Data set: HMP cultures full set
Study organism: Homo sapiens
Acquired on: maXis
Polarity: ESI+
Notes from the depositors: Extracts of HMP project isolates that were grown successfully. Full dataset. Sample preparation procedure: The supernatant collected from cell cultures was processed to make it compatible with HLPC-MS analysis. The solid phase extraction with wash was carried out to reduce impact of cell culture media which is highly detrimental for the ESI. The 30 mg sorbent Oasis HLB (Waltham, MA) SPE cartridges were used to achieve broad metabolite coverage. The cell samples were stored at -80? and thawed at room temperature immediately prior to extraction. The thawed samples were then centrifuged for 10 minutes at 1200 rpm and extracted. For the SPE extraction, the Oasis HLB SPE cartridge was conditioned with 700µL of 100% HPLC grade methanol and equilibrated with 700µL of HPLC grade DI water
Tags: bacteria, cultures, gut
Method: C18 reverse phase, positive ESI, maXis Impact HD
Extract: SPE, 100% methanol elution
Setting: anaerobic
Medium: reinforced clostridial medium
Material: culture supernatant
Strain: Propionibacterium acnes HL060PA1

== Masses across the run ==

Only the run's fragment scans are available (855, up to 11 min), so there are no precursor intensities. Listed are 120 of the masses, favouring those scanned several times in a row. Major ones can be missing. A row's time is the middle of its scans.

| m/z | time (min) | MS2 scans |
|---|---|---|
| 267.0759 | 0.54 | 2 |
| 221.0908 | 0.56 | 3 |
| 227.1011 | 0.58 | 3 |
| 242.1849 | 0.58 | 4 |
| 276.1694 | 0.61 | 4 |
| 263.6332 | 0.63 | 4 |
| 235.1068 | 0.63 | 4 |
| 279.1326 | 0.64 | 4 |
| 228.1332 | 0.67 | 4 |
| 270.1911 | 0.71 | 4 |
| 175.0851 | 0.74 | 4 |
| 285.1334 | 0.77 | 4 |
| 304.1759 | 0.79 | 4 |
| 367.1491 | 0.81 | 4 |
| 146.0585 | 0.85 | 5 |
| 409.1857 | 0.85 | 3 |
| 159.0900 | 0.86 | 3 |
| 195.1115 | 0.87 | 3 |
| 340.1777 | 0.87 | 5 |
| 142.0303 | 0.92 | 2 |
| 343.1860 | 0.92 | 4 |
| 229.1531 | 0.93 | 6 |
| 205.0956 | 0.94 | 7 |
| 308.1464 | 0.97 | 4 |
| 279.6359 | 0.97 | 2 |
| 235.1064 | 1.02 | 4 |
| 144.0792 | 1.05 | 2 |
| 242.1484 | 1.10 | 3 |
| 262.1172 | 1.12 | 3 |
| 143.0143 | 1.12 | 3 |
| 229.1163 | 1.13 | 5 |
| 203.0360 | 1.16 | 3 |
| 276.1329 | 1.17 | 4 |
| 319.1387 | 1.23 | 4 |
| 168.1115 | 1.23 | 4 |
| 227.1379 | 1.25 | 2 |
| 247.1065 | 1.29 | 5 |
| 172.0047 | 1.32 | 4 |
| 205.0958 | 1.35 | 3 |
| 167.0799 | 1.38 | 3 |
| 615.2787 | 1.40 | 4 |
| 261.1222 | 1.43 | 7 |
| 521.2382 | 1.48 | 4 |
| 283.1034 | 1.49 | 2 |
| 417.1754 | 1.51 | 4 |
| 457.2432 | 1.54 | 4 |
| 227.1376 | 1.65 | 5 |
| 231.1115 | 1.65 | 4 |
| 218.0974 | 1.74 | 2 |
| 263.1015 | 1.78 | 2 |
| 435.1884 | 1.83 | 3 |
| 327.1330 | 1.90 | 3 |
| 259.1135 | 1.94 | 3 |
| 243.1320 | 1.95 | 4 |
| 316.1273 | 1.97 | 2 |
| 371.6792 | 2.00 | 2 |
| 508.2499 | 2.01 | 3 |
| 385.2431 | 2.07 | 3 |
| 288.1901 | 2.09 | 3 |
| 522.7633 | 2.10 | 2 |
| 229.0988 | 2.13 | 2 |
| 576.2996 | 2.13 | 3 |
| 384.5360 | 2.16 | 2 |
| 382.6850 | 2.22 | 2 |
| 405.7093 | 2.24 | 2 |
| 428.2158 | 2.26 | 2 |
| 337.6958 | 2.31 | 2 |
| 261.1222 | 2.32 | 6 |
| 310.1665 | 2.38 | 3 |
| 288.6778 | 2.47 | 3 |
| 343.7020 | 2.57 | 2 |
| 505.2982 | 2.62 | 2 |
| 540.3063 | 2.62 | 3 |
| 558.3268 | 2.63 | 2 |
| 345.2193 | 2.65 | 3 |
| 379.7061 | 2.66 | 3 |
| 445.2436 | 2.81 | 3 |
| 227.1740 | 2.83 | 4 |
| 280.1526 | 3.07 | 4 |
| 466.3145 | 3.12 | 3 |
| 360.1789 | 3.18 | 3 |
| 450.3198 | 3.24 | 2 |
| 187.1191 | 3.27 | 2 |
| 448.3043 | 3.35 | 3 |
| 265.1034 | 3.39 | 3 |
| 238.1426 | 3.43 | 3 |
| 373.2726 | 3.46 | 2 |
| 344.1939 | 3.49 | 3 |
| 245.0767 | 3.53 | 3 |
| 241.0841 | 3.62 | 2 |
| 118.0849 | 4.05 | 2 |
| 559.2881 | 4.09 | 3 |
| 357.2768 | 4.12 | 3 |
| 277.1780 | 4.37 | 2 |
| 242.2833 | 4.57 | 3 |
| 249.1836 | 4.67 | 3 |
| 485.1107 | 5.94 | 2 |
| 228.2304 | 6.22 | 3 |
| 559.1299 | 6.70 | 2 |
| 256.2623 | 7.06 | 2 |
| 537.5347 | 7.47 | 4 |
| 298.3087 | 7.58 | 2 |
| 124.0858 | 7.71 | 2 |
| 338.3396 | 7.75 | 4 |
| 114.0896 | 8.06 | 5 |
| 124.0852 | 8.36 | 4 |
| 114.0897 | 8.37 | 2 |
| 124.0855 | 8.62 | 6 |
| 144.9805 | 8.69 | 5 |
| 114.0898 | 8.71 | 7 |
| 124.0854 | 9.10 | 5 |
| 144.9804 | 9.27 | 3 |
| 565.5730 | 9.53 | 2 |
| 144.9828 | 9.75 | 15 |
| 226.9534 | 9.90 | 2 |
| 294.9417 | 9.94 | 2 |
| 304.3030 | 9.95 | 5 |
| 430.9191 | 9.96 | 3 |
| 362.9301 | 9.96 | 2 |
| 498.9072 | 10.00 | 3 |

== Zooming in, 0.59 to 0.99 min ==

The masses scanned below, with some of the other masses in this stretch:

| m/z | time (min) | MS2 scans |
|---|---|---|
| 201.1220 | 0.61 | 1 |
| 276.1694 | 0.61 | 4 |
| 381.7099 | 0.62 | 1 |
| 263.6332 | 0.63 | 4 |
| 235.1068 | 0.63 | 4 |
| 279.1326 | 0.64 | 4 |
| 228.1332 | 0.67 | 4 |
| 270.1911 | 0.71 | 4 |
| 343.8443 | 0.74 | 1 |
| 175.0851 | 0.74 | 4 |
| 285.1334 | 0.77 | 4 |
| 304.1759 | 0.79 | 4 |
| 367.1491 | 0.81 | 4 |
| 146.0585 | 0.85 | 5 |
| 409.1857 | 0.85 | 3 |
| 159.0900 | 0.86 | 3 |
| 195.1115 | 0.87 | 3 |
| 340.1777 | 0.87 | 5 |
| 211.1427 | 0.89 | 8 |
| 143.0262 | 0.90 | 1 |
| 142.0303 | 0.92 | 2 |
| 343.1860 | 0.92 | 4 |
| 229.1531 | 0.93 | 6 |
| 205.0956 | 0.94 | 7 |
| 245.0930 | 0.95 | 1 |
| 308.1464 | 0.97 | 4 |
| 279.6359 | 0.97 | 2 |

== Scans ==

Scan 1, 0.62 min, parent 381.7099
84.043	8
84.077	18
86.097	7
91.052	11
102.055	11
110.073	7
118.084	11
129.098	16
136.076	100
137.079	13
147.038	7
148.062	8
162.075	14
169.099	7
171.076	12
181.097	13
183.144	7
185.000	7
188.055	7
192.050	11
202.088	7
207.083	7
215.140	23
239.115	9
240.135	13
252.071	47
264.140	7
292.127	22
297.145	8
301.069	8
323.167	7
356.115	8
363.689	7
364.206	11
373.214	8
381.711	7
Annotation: By mass alone: 102.055 C4H8NO2+, 86.097 C5H12N+. No confident formula. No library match.

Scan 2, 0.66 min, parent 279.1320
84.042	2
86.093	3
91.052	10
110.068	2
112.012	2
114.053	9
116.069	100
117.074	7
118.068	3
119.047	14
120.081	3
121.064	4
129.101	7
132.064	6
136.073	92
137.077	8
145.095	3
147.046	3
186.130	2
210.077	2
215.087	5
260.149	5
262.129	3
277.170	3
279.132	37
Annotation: The ion is C14H19N2O4+. A better scan would help confirm this.

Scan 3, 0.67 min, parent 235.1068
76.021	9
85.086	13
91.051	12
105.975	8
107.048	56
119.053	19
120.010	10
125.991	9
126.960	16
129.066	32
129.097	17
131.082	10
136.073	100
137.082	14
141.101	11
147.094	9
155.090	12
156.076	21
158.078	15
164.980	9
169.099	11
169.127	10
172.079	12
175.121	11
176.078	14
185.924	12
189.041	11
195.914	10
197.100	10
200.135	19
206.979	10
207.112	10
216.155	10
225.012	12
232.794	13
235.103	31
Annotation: The ion is C12H15N2O3+. Much of the strong signal is not assigned to this ion.

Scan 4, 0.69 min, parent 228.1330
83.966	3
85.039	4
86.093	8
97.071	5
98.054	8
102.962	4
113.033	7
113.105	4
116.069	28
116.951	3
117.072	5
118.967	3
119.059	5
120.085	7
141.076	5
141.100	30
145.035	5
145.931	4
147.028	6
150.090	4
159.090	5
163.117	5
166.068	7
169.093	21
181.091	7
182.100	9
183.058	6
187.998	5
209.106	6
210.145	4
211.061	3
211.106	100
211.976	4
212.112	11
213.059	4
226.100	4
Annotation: Likely formula C10H17N3O3 ([M+H]+, ion C10H18N3O3+). A better scan would help confirm this.
Peak formulas, by exact mass: 119.059 = C7H7N2+; 211.106 = C10H15N2O3+ loss of NH3
Chance of each structure for C10H17N3O3 [M+H]+: CC(C)CC1NC(=O)C(CC(N)=O)NC1=O: 25%; Cordycedipeptide A, CCC(C)C1NC(=O)C(CC(N)=O)NC1=O: 10%; not listed: 65%

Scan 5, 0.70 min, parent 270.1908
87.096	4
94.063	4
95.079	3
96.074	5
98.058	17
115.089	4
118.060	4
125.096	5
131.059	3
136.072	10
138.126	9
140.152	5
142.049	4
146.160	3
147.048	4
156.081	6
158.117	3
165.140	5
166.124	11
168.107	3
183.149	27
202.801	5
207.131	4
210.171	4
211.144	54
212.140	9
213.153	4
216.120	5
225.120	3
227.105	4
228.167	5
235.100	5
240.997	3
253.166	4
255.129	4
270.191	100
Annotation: Likely formula C12H23N5O2 ([M+H]+, ion C12H24N5O2+). A better scan would help confirm this.
Peak formulas, by exact mass: 118.060 = C3H8N3O2+; 125.096 = C8H13O+; 131.059 = C8H7N2+; 138.126 = C9H16N+; 158.117 = C8H16NO2+; 183.149 = C10H19N2O+ loss of C2H5N3O; 210.171 = C10H20N5+ loss of C2H4O2; 211.144 = C11H19N2O2+ loss of CH5N3; 212.140 = C10H18N3O2+ loss of C2H6N2; 253.166 = C12H21N4O2+ loss of NH3; 270.191 = C12H24N5O2+ (precursor)
Chance of each structure for C12H23N5O2 [M+H]+: cyclo(L-Leu-Arg), CC(C)CC1NC(=O)C(CCCNC(=N)N)NC1=O: 31%; CCC(C)C1NC(=O)C(CCCNC(=N)N)NC1=O (in silico): 6%; not listed: 63%

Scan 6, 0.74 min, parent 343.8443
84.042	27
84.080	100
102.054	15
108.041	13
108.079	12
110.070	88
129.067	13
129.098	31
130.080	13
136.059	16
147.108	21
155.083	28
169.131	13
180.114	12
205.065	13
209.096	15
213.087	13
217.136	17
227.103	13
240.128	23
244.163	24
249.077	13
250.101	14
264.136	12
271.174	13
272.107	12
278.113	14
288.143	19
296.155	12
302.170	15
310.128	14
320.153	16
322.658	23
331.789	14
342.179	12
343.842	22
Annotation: By mass alone: 102.054 C4H8NO2+, 84.080 C5H10N+. No confident formula. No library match.

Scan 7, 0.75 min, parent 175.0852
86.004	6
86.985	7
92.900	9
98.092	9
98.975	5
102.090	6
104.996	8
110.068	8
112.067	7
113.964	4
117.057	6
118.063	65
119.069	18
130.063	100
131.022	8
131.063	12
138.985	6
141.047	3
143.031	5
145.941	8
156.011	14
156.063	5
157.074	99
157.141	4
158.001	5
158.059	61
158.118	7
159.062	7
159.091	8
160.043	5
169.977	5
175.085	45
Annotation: Ion formula probably C10H11N2O+. A better scan would help confirm this.

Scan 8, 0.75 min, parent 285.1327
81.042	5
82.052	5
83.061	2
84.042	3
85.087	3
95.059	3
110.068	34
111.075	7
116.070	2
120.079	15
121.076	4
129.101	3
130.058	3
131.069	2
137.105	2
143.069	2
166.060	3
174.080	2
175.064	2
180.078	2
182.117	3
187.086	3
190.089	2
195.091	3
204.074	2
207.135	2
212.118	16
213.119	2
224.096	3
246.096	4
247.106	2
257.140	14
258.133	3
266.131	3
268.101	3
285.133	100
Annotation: Ion formula probably C15H17N4O2+. A better scan would help confirm this.

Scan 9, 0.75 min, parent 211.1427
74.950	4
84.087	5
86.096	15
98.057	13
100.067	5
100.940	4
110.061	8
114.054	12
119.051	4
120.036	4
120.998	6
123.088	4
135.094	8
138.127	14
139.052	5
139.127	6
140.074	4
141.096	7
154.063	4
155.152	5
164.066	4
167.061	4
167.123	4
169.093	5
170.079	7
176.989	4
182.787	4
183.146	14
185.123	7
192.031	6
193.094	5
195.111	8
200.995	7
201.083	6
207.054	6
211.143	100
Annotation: The ion is C11H19N2O2+. A better scan would help confirm this.

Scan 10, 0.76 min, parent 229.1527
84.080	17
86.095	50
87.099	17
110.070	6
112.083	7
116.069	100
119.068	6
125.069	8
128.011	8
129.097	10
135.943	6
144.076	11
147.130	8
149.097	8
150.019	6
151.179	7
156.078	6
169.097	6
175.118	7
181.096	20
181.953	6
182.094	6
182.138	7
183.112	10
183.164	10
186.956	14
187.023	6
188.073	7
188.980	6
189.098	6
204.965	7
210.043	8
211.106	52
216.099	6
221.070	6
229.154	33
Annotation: The ion is C11H21N2O3+. A better scan would help confirm this.

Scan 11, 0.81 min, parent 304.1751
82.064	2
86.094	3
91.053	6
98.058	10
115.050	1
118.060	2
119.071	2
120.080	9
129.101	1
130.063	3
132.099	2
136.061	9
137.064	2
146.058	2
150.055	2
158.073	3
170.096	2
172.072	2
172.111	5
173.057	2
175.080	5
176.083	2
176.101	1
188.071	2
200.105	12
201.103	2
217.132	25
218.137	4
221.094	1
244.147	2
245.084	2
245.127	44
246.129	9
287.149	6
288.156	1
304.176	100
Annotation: [M+H]+ of C15H21N5O2; probably N=C(N)NCCCC1NC(=O)C(Cc2ccccc2)NC1=O or a near isomer.
Peak formulas, by exact mass: 91.053 = C7H7+; 118.060 = C3H8N3O2+; 120.080 = C8H10N+; 136.061 = C5H6N5+; 150.055 = C8H8NO2+; 170.096 = C12H12N+; 172.111 = C12H14N+; 200.105 = C11H12N4+•; 287.149 = C15H19N4O2+ loss of NH3; 304.176 = C15H22N5O2+ (precursor)

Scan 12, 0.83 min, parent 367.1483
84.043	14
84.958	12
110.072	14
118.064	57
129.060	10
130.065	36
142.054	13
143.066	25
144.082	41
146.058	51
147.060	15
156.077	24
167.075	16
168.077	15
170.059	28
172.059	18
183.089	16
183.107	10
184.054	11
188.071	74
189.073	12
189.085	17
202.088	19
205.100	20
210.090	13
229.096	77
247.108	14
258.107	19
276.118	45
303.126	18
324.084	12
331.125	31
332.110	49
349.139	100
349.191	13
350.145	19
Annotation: Tentatively 1-beta-D-Glucopyranosyl-L-tryptophan, NC(Cc1cn(C2OC(CO)C(O)C(O)C2O)c2ccccc12)C(=O)O (C17H22N2O7, [M+H]+).
Peak formulas, by exact mass: 84.043 = C4H6NO+; 118.064 = C8H8N+; 130.065 = C9H8N+; 168.077 = C9H12O3+•; 170.059 = C11H8NO+; 172.059 = C7H10NO4+; 183.089 = C9H13NO3+•; 188.071 = C11H10NO2+; 205.100 = C16H13+; 210.090 = C14H12NO+; 229.096 = C13H13N2O2+; 247.108 = C13H15N2O3+; 332.110 = C17H18NO6+ loss of H2O + NH3; 349.139 = C17H21N2O6+ loss of H2O
Chance of each structure for C17H22N2O7 [M+H]+: 1-beta-D-Glucopyranosyl-L-tryptophan, NC(Cc1cn(C2OC(CO)C(O)C(O)C2O)c2ccccc12)C(=O)O: 52%; Tryptophan 2-C-mannoside, NC(Cc1c(C2OC(CO)C(O)C(O)C2O)[nH]c2ccccc12)C(=O)O: 11%; NC(Cc1c[nH]c2ccccc12)C(=O)OC1C(O)OC(CO)C(O)C1O: 4%; not listed: 33%

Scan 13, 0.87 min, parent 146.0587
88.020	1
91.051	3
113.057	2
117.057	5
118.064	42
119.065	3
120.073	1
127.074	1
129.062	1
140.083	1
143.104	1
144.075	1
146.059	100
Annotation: The ion is C9H8NO+. A better scan would help confirm this.
Peak formulas, by exact mass: 117.057 = C8H7N+•; 118.064 = C8H8N+ loss of CO; 146.059 = C9H8NO+ (precursor)

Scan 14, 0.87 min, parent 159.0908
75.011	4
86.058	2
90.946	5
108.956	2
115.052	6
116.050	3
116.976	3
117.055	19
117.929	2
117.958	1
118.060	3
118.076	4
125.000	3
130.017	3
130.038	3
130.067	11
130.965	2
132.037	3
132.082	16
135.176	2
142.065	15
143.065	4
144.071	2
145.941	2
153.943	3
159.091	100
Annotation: Likely formula C10H10N2 ([M+H]+, ion C10H11N2+).

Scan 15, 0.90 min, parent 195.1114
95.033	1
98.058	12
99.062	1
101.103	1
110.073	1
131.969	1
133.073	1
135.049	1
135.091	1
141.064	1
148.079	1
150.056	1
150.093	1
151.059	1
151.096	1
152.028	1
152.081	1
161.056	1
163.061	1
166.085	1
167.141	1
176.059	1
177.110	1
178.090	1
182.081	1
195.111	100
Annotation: The ion is C10H15N2O2+. A better scan would help confirm this.

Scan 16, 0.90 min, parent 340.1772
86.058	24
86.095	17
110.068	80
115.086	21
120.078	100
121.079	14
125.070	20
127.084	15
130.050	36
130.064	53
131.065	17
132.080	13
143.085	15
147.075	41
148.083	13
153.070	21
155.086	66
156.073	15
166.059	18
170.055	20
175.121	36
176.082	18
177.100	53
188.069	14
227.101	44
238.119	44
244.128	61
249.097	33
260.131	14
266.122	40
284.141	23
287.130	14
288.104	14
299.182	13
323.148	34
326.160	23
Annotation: Ion formula probably C18H22N5O2+. A better scan would help confirm this.

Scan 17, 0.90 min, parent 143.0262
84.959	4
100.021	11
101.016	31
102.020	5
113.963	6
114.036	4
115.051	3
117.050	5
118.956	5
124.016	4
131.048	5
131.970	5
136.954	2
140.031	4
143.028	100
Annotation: Ion formula probably C5H7N2OS+. A better scan would help confirm this.

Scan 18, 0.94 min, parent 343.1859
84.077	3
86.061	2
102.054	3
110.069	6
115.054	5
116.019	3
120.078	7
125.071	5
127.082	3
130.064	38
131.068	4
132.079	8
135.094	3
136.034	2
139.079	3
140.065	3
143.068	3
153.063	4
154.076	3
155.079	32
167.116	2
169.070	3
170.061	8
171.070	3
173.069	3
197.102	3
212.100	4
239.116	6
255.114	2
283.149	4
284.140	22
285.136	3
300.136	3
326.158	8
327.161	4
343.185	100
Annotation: Ion formula probably C17H23N6O2+. A better scan would help confirm this.
Peak formulas, by exact mass: 86.061 = C4H8NO+; 102.054 = C4H8NO2+; 115.054 = C9H7+; 125.071 = C6H9N2O+; 130.064 = C9H8N+; 132.079 = C9H10N+; 155.079 = C5H9N5O+•; 167.116 = C9H15N2O+; 169.070 = C6H9N4O2+; 197.102 = C8H13N4O2+; 284.140 = C16H18N3O2+ loss of CH5N3; 285.136 = C15H17N4O2+ loss of C2H6N2; 326.158 = C17H20N5O2+ loss of NH3; 343.185 = C17H23N6O2+ (precursor)
Chance of each structure for C17H22N6O2 [M+H]+: NC(N)=NCCCC1NC(=O)C(Cc2c[nH]c3ccccc23)NC1=O: 11%; not listed: 89%

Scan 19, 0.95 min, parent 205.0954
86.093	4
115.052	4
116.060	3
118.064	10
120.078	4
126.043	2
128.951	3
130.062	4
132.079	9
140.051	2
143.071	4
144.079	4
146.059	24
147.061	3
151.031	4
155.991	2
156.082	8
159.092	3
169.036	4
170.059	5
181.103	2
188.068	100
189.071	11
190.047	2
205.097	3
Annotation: The ion is C11H13N2O2+. A better scan would help confirm this.

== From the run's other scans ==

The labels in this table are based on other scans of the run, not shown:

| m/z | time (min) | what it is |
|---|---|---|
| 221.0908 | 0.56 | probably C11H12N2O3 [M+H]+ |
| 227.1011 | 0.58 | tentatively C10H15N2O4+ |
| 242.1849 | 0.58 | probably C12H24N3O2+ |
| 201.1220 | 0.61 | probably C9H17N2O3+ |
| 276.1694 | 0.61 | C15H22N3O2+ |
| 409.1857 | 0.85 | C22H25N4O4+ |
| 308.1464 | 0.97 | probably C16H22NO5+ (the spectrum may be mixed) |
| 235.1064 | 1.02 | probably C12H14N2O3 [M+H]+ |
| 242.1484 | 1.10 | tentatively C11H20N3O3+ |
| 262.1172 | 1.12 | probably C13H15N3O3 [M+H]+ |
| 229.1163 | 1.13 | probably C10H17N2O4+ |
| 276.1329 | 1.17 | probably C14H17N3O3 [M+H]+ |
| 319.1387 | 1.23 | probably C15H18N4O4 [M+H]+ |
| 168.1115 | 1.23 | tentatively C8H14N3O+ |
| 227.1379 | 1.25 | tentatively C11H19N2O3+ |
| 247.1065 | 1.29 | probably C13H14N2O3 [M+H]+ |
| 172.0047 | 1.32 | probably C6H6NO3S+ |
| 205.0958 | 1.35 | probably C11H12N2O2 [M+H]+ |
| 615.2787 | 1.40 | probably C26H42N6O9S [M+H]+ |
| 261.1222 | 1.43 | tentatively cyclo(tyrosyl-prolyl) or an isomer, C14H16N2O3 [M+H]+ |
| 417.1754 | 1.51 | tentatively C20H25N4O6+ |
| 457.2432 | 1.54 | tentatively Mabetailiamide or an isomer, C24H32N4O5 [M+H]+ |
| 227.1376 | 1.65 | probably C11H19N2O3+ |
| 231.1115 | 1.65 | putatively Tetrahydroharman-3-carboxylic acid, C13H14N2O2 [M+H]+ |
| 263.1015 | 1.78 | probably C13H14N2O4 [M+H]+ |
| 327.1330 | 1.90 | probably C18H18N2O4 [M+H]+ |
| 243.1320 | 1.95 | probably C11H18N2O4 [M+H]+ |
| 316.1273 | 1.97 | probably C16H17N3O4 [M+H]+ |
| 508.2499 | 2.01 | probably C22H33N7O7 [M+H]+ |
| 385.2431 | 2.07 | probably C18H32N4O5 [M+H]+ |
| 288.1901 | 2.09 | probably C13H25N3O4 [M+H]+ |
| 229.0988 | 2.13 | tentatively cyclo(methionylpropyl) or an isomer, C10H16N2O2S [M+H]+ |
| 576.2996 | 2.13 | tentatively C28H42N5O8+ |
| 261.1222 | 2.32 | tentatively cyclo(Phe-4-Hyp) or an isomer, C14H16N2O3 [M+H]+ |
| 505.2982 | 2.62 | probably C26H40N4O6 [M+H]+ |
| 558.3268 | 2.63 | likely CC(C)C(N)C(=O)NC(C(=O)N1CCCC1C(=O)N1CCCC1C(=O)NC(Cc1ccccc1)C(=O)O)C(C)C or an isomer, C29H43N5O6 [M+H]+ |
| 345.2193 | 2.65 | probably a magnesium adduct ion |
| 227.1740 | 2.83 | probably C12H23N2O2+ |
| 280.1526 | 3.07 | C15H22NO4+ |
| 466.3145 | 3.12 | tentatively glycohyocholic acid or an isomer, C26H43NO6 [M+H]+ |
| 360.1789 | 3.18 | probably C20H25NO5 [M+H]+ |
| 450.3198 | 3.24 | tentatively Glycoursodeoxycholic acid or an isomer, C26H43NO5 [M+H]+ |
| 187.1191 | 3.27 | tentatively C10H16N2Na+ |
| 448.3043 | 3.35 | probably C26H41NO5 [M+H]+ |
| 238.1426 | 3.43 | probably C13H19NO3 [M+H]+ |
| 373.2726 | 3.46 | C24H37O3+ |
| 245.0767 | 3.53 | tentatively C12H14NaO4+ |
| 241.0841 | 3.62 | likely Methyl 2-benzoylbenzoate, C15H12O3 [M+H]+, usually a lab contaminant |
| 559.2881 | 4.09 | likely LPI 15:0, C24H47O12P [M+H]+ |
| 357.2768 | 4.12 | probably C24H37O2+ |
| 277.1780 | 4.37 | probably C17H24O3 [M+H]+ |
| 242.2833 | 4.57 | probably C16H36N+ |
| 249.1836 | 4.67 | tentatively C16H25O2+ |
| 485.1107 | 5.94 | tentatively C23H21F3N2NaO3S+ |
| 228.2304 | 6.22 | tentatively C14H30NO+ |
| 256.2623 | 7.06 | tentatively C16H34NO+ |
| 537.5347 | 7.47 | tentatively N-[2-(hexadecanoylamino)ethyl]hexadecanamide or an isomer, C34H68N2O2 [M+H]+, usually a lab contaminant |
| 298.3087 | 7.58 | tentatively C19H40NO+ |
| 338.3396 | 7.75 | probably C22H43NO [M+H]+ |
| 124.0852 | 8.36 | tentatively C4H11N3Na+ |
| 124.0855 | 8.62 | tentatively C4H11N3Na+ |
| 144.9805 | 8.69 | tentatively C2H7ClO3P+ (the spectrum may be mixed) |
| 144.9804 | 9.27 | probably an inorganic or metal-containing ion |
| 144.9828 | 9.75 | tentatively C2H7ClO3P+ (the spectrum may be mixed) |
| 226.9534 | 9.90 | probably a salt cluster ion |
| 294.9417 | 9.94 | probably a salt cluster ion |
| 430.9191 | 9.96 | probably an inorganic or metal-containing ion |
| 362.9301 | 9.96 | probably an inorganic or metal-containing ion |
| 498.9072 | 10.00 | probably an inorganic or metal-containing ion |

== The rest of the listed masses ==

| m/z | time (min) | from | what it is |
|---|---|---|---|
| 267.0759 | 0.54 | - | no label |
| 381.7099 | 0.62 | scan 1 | no label |
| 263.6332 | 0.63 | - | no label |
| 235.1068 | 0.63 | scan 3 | probably C12H15N2O3+ (the spectrum may be mixed) |
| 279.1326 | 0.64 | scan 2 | probably C14H19N2O4+ |
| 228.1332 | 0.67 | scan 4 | probably C10H17N3O3 [M+H]+ |
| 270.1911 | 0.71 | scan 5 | probably C12H23N5O2 [M+H]+ |
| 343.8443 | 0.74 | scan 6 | no label |
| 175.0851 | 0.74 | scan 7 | tentatively C10H11N2O+ |
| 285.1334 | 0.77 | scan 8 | tentatively C15H17N4O2+ |
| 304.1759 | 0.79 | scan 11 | likely N=C(N)NCCCC1NC(=O)C(Cc2ccccc2)NC1=O or an isomer, C15H21N5O2 [M+H]+ |
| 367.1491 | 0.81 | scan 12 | tentatively 1-beta-D-Glucopyranosyl-L-tryptophan, C17H22N2O7 [M+H]+ |
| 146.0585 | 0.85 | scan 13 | probably C9H8NO+ |
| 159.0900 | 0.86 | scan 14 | probably C10H10N2 [M+H]+ |
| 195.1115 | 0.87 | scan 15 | probably C10H15N2O2+ |
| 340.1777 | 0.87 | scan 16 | tentatively C18H22N5O2+ |
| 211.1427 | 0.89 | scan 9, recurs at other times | probably C11H19N2O2+ (perhaps background, or a peak's tail) |
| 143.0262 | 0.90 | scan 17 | tentatively C5H7N2OS+ |
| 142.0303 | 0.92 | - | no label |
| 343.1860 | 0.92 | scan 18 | tentatively C17H23N6O2+ |
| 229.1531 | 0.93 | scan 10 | probably C11H21N2O3+ |
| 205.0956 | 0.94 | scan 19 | probably C11H13N2O2+ |
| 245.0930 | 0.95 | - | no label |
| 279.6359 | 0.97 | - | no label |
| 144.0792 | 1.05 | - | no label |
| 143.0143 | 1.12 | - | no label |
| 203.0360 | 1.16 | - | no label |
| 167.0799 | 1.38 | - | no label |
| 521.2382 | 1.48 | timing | probably [2M+H]+ of the molecule that gives 261.1222 (tentatively cyclo(tyrosyl-prolyl) or an isomer) |
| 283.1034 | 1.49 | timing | probably [M+Na]+ of the molecule that gives 261.1222 (tentatively cyclo(tyrosyl-prolyl) or an isomer) |
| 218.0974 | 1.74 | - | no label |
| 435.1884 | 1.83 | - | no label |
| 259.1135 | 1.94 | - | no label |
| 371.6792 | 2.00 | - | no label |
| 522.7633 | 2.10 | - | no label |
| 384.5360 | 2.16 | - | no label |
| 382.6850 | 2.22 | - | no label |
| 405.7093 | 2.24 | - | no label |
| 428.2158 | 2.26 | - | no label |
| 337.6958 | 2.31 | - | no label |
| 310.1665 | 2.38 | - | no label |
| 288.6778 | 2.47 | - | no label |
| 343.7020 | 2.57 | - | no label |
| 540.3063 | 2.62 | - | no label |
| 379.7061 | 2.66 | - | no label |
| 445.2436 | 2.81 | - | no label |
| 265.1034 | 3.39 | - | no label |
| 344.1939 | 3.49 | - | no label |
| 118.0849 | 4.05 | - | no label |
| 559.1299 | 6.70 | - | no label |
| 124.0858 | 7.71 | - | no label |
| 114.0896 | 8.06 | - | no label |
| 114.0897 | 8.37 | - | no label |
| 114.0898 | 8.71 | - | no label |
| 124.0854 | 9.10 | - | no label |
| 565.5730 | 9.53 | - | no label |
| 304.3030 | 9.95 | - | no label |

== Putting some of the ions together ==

- At 1.43 min, 3 masses probably come from one molecule, tentatively cyclo(tyrosyl-prolyl) or an isomer (C14H16N2O3): 261.1222 [M+H]+, 283.1034 [M+Na]+ and 521.2382 [2M+H]+.